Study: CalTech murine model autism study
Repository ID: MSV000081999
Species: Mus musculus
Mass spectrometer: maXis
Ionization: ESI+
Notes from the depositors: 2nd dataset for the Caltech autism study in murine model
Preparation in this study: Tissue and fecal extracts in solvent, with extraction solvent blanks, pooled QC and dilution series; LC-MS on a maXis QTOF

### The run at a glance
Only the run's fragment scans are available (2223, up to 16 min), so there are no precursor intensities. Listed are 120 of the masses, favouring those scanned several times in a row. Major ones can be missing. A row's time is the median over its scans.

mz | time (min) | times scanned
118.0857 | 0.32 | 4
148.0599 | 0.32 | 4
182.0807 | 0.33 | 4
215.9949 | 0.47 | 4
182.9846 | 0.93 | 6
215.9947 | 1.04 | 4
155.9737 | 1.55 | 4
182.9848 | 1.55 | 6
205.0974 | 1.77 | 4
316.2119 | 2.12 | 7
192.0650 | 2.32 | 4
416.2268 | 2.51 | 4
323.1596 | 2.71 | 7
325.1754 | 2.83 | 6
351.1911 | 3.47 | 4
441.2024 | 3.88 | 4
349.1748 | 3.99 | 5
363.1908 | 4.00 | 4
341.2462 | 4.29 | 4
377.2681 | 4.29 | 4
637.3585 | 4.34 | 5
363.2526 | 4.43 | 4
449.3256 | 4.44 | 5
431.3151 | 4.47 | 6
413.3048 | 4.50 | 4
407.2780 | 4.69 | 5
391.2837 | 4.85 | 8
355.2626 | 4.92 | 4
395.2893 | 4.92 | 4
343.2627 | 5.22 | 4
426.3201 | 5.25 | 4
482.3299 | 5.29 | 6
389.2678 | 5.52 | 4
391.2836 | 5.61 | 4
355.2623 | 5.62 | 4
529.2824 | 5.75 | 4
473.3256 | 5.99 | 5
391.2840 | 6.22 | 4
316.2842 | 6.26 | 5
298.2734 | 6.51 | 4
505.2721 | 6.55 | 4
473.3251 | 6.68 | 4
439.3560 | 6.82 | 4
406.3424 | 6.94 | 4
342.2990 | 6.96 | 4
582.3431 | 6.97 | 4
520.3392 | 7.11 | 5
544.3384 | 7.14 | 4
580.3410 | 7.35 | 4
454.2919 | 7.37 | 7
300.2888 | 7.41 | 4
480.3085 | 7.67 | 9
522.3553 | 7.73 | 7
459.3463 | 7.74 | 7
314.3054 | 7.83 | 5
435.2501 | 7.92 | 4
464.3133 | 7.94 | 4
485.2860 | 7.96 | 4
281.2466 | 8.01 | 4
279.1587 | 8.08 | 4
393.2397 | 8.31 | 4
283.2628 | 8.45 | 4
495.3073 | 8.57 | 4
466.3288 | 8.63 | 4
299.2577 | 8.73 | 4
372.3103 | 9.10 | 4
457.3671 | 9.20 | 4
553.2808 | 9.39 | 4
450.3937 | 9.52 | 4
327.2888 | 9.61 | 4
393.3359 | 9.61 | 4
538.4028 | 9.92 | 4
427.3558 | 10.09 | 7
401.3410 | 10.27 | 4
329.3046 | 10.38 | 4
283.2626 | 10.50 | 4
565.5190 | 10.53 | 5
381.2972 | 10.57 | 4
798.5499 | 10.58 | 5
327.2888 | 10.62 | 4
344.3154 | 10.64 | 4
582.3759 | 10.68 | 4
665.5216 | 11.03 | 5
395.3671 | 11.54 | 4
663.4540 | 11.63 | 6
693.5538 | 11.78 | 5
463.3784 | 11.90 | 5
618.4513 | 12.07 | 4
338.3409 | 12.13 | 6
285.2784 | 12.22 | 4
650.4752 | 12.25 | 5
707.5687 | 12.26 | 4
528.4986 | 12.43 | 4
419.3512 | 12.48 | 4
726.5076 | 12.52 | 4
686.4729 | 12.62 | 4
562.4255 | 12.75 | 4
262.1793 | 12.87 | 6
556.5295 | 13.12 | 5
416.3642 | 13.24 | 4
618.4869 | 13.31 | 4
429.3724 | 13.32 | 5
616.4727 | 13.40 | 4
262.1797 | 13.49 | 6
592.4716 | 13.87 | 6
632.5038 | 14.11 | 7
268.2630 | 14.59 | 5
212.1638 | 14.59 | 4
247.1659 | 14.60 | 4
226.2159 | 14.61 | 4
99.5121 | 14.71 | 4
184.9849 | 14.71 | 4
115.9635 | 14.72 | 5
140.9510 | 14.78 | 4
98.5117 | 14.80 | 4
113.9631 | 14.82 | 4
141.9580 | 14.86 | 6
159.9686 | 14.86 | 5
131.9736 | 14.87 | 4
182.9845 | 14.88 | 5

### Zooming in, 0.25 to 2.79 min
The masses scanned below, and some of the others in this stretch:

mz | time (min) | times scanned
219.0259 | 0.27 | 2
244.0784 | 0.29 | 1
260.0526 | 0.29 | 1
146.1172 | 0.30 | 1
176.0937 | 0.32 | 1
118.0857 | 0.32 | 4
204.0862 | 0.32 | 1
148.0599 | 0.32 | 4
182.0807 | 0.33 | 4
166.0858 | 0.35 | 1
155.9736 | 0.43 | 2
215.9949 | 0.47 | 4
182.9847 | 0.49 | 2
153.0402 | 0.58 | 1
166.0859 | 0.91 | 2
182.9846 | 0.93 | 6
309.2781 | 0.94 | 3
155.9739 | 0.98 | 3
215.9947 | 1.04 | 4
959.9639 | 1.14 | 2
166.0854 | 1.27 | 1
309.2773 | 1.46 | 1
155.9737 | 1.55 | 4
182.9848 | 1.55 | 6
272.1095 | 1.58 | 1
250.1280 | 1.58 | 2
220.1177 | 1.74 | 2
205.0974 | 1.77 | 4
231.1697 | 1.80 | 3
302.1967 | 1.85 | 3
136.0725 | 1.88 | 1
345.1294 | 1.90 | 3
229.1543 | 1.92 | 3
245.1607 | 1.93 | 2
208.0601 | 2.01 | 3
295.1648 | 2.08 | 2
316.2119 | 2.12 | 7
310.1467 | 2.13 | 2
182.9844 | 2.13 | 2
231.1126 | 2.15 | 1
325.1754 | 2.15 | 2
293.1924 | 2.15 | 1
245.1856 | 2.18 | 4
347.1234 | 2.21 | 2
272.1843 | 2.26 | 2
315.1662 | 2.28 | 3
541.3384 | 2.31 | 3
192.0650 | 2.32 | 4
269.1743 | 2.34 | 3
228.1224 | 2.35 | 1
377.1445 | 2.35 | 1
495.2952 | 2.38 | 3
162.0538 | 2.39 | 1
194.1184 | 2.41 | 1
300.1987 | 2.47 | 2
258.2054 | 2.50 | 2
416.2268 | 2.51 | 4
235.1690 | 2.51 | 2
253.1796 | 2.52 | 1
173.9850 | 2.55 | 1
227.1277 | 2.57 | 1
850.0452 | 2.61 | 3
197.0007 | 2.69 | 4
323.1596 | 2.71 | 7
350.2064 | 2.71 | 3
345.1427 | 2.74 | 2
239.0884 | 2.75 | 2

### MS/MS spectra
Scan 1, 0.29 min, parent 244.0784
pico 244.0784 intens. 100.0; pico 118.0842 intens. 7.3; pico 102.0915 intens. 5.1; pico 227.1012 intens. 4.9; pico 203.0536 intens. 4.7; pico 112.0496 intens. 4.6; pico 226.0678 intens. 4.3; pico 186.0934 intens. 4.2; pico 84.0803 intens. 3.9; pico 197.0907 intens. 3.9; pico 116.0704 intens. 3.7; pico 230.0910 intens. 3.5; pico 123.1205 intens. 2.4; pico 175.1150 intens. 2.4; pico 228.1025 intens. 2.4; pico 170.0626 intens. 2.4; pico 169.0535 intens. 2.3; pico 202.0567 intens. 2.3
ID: Best ion formula, uncertain: C8H15NNaO6+. This ion alone may not settle the call.

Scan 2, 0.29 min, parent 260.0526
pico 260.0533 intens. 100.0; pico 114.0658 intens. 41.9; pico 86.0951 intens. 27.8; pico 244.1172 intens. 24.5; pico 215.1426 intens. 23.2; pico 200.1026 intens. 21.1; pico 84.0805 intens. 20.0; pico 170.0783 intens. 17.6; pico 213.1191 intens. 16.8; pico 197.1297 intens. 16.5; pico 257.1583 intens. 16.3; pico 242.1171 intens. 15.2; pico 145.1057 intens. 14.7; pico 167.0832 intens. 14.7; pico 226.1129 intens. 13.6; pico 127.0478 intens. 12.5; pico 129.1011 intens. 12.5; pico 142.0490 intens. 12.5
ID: Low-mass fragments fit 142.0490 C6H8NO3+, 114.0658 C4H8N3O+.

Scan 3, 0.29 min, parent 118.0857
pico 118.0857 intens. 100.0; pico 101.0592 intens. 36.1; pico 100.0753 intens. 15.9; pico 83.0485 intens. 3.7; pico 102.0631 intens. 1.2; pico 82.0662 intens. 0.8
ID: The ion is C5H12NO2+. Confidence 1.00.
Fragment ions: 118.0857: precursor; 101.0592: C5H9O2+ (NH3 lost); 100.0753: C5H10NO+ (H2O lost); 83.0485: C5H7O+ (H2O + NH3 lost)

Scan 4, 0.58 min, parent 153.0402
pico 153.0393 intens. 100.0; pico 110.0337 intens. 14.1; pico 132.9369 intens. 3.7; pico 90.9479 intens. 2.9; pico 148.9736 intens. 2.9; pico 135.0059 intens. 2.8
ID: Ion C5H5N4O2+, likely [M+H]+ of C5H4N4O2; structure open. Confidence 0.95.
Fragment ions: 153.0393: precursor; 110.0337: C4H4N3O+ (HNCO lost)
Possible structures for C5H4N4O2 [M+H]+ (probability): Oxypurinol, O=c1nc2[nH][nH]cc-2c(=O)[nH]1 0.37; other 0.63

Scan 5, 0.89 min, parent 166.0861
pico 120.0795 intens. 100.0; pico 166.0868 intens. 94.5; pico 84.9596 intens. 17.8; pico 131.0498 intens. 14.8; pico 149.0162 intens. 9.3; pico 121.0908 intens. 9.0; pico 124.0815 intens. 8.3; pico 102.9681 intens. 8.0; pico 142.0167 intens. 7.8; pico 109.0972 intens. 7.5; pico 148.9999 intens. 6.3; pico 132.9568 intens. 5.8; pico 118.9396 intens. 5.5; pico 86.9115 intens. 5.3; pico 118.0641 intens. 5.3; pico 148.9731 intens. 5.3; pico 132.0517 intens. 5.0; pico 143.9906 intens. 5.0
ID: Ion C9H12NO2+, likely [M+H]+ of C9H11NO2; structure open. Confidence 0.95.
Fragment ions: 166.0868: precursor; 120.0795: C8H10N+ (CH2O2 lost); 118.0641: C8H8N+ (CH4O2 lost)
Possible structures for C9H11NO2 [M+H]+ (probability): Phenylalanine, NC(Cc1ccccc1)C(=O)O 0.38; 2,3,5,6-tetrahydro-1H-indole-2-carboxylic acid, O=C(O)C1CC2=CCCC=C2N1 0.03; other 0.59

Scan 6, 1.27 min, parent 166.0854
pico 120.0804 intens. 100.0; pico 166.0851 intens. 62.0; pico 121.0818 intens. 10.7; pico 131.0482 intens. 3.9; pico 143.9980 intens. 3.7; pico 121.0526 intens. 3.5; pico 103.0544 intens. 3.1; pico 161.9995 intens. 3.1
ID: Phenylalanine, NC(Cc1ccccc1)C(=O)O; C9H11NO2, [M+H]+. No standard was run. Confidence 0.92. Likely class: Carboxylic acids and derivatives.
Fragment ions: 166.0851: precursor; 120.0804: C8H10N+ phenylalanine immonium
Possible structures for C9H11NO2 [M+H]+ (probability): Phenylalanine, NC(Cc1ccccc1)C(=O)O 0.92; other 0.08

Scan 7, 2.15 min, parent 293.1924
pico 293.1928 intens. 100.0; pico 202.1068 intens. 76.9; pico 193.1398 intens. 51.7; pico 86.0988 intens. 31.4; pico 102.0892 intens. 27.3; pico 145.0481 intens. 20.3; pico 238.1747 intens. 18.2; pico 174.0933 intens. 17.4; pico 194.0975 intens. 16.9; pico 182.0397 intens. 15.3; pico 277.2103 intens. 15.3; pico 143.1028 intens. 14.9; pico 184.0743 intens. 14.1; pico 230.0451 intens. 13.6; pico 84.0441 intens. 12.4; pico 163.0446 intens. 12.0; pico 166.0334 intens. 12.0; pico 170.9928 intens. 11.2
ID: Low-mass fragments fit 84.0441 C4H6NO+.

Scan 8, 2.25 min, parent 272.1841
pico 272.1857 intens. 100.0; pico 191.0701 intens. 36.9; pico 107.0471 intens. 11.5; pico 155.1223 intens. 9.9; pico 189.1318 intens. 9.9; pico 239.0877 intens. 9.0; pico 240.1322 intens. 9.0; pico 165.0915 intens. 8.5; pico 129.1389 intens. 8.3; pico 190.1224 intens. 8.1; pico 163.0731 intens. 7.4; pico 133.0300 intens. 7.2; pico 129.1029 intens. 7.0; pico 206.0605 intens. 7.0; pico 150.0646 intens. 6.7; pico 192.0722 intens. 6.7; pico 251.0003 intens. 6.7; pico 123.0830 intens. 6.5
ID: Low-mass fragments fit 129.1389 C7H17N2+.

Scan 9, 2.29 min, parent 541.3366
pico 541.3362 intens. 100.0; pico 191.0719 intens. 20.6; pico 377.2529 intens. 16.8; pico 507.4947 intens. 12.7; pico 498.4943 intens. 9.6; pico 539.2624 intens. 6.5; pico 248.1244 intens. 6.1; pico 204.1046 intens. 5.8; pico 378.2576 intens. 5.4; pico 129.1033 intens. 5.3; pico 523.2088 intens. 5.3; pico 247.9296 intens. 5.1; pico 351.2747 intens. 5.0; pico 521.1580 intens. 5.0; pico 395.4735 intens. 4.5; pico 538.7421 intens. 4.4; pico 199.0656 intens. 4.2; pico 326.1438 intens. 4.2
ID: Best ion formula, uncertain: C30H45N4O5+. A better scan would help confirm this.

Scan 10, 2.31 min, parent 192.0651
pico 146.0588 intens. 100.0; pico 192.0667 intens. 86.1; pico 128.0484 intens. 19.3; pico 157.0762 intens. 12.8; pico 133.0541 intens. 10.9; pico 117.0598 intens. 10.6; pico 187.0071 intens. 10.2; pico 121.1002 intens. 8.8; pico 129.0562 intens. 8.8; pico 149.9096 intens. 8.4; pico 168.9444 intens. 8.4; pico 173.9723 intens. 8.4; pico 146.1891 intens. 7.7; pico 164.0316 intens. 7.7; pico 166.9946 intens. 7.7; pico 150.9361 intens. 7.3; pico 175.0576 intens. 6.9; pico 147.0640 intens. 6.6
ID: Mass differences fit CH2O2 to 146.0588, CH2O2 + H2O to 128.0484. Formula candidates: C10H10NO3+ 0.90. If right, neutral C10H9NO3, [M+H]+. If C10H10NO3+: fragments: 146.0588 C9H8NO+, 128.0484 C9H6N+. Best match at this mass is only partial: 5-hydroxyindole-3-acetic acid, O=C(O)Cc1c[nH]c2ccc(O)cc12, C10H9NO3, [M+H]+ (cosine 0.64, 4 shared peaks).

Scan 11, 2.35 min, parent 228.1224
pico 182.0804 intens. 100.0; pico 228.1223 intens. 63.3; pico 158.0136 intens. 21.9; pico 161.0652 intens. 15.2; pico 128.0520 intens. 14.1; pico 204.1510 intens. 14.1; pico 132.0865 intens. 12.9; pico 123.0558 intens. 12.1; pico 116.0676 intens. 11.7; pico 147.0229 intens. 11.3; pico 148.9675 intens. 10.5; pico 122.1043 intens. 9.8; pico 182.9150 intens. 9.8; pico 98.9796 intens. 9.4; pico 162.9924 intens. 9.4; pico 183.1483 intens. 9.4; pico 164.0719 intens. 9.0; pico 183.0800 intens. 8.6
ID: Ion C11H18NO4+, likely [M+H]+ of C11H17NO4; structure open.

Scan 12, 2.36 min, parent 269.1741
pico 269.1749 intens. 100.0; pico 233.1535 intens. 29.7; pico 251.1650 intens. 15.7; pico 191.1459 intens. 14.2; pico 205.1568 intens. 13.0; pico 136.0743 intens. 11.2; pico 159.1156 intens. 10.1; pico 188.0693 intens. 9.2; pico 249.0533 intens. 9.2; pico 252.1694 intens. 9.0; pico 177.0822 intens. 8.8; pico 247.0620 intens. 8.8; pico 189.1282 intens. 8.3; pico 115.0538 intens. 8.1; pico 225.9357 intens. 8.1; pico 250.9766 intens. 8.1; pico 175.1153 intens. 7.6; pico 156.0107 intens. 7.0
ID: The ion is C15H25O4+.

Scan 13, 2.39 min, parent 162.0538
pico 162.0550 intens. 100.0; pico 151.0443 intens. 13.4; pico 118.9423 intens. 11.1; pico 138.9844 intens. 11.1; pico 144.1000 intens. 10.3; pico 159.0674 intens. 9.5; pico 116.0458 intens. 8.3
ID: Best ion formula, uncertain: C9H8NO2+. Possibly formed in the source.

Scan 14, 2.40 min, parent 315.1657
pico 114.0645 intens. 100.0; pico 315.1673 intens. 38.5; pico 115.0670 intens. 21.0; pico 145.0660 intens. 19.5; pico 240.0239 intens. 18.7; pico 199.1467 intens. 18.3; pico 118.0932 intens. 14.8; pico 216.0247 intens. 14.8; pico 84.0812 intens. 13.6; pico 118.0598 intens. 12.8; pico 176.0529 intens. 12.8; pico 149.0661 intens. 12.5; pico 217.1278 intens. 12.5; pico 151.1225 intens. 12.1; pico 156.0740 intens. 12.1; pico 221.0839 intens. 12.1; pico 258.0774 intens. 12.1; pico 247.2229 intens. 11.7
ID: Low-mass fragments fit 151.1225 C9H15N2+, 84.0812 C5H10N+.

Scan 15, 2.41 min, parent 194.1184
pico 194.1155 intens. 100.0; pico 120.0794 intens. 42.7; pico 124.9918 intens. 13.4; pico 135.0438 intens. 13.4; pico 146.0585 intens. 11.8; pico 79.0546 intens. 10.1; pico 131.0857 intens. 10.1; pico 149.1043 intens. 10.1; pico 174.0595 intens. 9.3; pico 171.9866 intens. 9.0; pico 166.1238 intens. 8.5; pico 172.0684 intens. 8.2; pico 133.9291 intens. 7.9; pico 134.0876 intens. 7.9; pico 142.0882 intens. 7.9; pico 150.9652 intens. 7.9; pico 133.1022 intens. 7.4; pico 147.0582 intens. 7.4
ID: Mass differences fit CO to 166.1238, C3H9N to 135.0438. Low-mass fragments fit 131.0857 C10H11+, 79.0546 C6H7+.

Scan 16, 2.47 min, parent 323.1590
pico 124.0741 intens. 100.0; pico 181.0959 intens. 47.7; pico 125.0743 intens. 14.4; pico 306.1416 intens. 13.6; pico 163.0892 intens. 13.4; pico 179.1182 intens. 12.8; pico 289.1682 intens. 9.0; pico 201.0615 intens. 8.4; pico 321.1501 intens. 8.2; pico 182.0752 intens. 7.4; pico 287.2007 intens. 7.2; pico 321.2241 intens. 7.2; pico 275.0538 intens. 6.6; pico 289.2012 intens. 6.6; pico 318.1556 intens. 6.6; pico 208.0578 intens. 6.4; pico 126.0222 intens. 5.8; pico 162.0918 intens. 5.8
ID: Best ion formula, uncertain: C16H23N2O5+. A better scan would help confirm this. Much of the strong signal is not assigned to this ion.

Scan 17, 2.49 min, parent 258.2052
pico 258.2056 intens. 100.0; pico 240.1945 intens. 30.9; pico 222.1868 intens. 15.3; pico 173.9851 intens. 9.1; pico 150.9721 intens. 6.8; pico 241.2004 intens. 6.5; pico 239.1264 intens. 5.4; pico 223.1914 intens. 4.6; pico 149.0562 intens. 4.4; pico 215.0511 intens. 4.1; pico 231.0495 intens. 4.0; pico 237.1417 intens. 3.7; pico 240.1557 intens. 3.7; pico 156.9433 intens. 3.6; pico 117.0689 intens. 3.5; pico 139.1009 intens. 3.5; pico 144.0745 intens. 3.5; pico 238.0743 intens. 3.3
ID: Best ion formula, uncertain: C14H28NO3+.

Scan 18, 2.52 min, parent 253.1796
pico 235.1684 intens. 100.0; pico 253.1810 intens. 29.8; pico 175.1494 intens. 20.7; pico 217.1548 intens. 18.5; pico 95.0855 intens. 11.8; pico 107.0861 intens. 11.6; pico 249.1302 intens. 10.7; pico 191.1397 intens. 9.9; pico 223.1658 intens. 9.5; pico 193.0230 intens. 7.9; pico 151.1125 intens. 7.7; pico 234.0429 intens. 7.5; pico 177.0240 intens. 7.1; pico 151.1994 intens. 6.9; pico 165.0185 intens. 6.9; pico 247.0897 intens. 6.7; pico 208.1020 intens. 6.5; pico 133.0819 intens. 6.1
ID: The ion is C15H25O3+. Confidence 1.00.
Fragment ions: 253.1810: precursor; 235.1684: C15H23O2+ (H2O lost); 107.0861: C8H11+; 95.0855: C7H11+

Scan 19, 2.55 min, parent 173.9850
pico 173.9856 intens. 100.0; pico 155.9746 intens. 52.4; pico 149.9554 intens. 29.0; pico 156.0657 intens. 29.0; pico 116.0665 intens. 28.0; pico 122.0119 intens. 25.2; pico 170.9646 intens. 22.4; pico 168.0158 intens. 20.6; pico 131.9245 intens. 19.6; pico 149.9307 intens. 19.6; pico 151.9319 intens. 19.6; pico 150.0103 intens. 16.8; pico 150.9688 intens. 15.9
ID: Reads as inorganic or metal-containing ion. A better scan would help confirm this. Confidence 0.74.

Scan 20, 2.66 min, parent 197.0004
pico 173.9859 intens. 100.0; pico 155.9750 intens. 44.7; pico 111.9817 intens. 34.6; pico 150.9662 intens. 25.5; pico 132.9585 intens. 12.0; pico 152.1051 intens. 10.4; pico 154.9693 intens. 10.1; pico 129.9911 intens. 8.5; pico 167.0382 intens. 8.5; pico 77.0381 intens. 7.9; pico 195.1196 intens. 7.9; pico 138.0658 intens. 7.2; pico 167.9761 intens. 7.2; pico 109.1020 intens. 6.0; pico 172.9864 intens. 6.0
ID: Reads as inorganic or metal-containing ion. Confidence 0.80.

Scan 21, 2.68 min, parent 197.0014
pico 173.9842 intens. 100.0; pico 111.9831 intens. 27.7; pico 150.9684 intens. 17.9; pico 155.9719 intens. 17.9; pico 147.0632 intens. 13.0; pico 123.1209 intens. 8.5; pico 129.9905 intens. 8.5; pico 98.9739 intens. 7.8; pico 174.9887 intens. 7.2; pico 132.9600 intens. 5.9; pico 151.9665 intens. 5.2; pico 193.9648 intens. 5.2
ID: Reads as inorganic or metal-containing ion. Confidence 0.80.

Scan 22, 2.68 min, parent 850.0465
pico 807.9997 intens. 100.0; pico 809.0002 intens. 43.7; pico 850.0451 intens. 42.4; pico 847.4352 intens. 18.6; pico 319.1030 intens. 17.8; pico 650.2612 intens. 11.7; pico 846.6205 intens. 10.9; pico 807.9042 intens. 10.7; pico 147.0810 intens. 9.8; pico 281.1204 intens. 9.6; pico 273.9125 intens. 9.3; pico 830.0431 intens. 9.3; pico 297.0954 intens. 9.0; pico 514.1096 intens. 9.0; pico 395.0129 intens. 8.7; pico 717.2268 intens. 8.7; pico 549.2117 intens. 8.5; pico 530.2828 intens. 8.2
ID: Mass differences fit C3H6 to 807.9997.

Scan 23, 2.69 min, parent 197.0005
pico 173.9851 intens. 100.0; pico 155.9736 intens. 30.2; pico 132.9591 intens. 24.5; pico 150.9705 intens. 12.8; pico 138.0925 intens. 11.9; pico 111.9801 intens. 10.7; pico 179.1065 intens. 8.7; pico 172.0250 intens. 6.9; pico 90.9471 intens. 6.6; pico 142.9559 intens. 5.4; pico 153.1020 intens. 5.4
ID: Reads as inorganic or metal-containing ion. Confidence 0.80.

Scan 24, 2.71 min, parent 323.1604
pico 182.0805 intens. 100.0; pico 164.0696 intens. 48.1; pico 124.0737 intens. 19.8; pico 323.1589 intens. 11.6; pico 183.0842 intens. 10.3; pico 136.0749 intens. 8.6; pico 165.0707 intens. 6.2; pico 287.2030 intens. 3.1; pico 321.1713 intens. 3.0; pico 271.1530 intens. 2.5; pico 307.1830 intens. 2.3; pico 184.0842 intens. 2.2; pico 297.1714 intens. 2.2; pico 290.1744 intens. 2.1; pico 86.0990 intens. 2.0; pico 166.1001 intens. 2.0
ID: Best ion formula, uncertain: C16H23N2O5+. This spectrum alone may not be enough to confirm it. Confidence 0.54.
Fragment ions: 323.1589: precursor; 182.0805: C9H12NO3+; 164.0696: C9H10NO2+; 136.0749: C8H10NO+

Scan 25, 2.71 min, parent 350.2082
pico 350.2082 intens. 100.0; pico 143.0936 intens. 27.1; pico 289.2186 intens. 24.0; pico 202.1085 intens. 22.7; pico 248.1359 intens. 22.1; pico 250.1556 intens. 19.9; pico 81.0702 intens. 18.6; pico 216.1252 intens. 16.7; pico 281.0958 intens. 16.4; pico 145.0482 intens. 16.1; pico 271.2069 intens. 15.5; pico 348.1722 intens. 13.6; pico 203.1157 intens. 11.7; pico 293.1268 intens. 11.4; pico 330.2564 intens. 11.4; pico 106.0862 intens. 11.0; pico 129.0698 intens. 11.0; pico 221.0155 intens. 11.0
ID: Best ion formula, uncertain: C18H28N3O4+. A better scan would help confirm this.

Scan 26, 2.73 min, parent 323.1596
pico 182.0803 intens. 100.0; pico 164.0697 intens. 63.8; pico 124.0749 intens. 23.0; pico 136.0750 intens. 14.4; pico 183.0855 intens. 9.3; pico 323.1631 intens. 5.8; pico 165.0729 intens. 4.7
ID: Best ion formula, uncertain: C16H23N2O5+. Confidence 0.51.
Fragment ions: 182.0803: C9H12NO3+; 164.0697: C9H10NO2+; 136.0750: C8H10NO+; 124.0749: C7H10NO+

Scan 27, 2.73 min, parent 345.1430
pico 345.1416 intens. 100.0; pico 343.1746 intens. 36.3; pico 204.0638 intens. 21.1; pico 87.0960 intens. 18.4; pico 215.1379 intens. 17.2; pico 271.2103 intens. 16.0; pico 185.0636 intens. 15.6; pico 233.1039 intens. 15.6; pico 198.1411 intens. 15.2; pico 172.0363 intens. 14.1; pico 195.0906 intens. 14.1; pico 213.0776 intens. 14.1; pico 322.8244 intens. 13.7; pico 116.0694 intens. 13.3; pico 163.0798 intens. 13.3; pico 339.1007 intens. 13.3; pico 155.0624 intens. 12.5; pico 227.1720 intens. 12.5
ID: Low-mass fragments fit 116.0694 C5H10NO2+.

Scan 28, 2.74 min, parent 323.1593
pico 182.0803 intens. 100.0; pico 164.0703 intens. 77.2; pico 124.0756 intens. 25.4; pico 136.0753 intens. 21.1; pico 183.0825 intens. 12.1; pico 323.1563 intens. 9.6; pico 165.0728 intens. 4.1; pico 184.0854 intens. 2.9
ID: Best ion formula, uncertain: C16H23N2O5+. Confidence 0.51.
Fragment ions: 323.1563: precursor; 182.0803: C9H12NO3+; 164.0703: C9H10NO2+; 136.0753: C8H10NO+; 124.0756: C7H10NO+

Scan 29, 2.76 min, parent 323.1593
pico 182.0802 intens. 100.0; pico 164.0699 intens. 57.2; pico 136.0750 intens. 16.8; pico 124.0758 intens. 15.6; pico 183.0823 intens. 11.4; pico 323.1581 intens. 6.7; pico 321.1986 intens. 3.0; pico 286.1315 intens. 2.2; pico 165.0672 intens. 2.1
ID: Best ion formula, uncertain: C16H23N2O5+. Confidence 0.51.
Fragment ions: 323.1581: precursor; 182.0802: C9H12NO3+; 164.0699: C9H10NO2+; 136.0750: C8H10NO+; 124.0758: C7H10NO+

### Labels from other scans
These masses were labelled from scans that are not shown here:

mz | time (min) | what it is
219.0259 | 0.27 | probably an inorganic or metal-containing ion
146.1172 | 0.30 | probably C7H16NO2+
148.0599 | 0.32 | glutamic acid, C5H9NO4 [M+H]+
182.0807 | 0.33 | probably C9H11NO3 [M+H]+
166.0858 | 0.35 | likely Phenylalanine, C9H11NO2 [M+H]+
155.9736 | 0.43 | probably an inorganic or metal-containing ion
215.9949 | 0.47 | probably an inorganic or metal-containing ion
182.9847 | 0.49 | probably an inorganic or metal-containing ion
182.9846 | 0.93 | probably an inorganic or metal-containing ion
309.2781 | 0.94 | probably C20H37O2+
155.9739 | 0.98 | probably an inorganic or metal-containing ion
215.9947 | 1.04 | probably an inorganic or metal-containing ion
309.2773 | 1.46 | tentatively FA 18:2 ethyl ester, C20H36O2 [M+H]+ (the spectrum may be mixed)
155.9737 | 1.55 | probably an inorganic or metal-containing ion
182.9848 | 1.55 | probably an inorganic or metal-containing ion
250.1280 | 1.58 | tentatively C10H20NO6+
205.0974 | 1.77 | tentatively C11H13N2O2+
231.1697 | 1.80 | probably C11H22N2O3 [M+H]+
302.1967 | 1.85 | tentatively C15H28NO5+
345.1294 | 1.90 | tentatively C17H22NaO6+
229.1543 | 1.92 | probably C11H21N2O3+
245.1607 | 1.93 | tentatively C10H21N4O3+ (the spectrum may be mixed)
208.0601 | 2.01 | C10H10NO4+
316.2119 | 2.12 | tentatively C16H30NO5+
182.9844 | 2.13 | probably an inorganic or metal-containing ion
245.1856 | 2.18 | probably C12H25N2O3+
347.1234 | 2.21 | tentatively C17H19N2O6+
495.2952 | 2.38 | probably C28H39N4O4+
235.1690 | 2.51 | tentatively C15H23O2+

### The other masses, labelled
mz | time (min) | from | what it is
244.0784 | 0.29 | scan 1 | tentatively C8H15NNaO6+
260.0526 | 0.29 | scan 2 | no label
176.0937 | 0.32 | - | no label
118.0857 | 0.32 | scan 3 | C5H12NO2+
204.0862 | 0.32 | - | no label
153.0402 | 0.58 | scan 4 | probably C5H4N4O2 [M+H]+
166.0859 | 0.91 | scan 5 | probably C9H11NO2 [M+H]+
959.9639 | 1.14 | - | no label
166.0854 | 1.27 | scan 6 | Phenylalanine, C9H11NO2 [M+H]+
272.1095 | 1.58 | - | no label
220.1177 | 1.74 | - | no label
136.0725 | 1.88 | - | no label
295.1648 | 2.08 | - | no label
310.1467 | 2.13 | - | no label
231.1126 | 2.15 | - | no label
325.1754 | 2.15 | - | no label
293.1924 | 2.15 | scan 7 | no label
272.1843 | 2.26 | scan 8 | no label
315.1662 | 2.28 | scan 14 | no label
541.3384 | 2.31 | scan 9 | tentatively C30H45N4O5+
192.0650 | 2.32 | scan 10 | no label
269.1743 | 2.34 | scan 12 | probably C15H25O4+
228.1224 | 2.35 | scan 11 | probably C11H17NO4 [M+H]+
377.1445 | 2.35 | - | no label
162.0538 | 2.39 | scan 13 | tentatively C9H8NO2+
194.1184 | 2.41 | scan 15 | no label
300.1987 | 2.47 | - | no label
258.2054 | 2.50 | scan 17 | tentatively C14H28NO3+
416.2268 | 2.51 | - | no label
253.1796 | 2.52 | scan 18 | C15H25O3+
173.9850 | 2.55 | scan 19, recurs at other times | probably an inorganic or metal-containing ion (perhaps background, or a peak's tail)
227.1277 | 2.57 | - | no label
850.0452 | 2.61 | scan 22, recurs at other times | no label (perhaps background, or a peak's tail)
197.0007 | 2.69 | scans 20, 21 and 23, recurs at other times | probably an inorganic or metal-containing ion (perhaps background, or a peak's tail)
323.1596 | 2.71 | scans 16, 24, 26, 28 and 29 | tentatively C16H23N2O5+ (the spectrum may be mixed)
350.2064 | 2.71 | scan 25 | tentatively C18H28N3O4+
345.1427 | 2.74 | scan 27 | no label
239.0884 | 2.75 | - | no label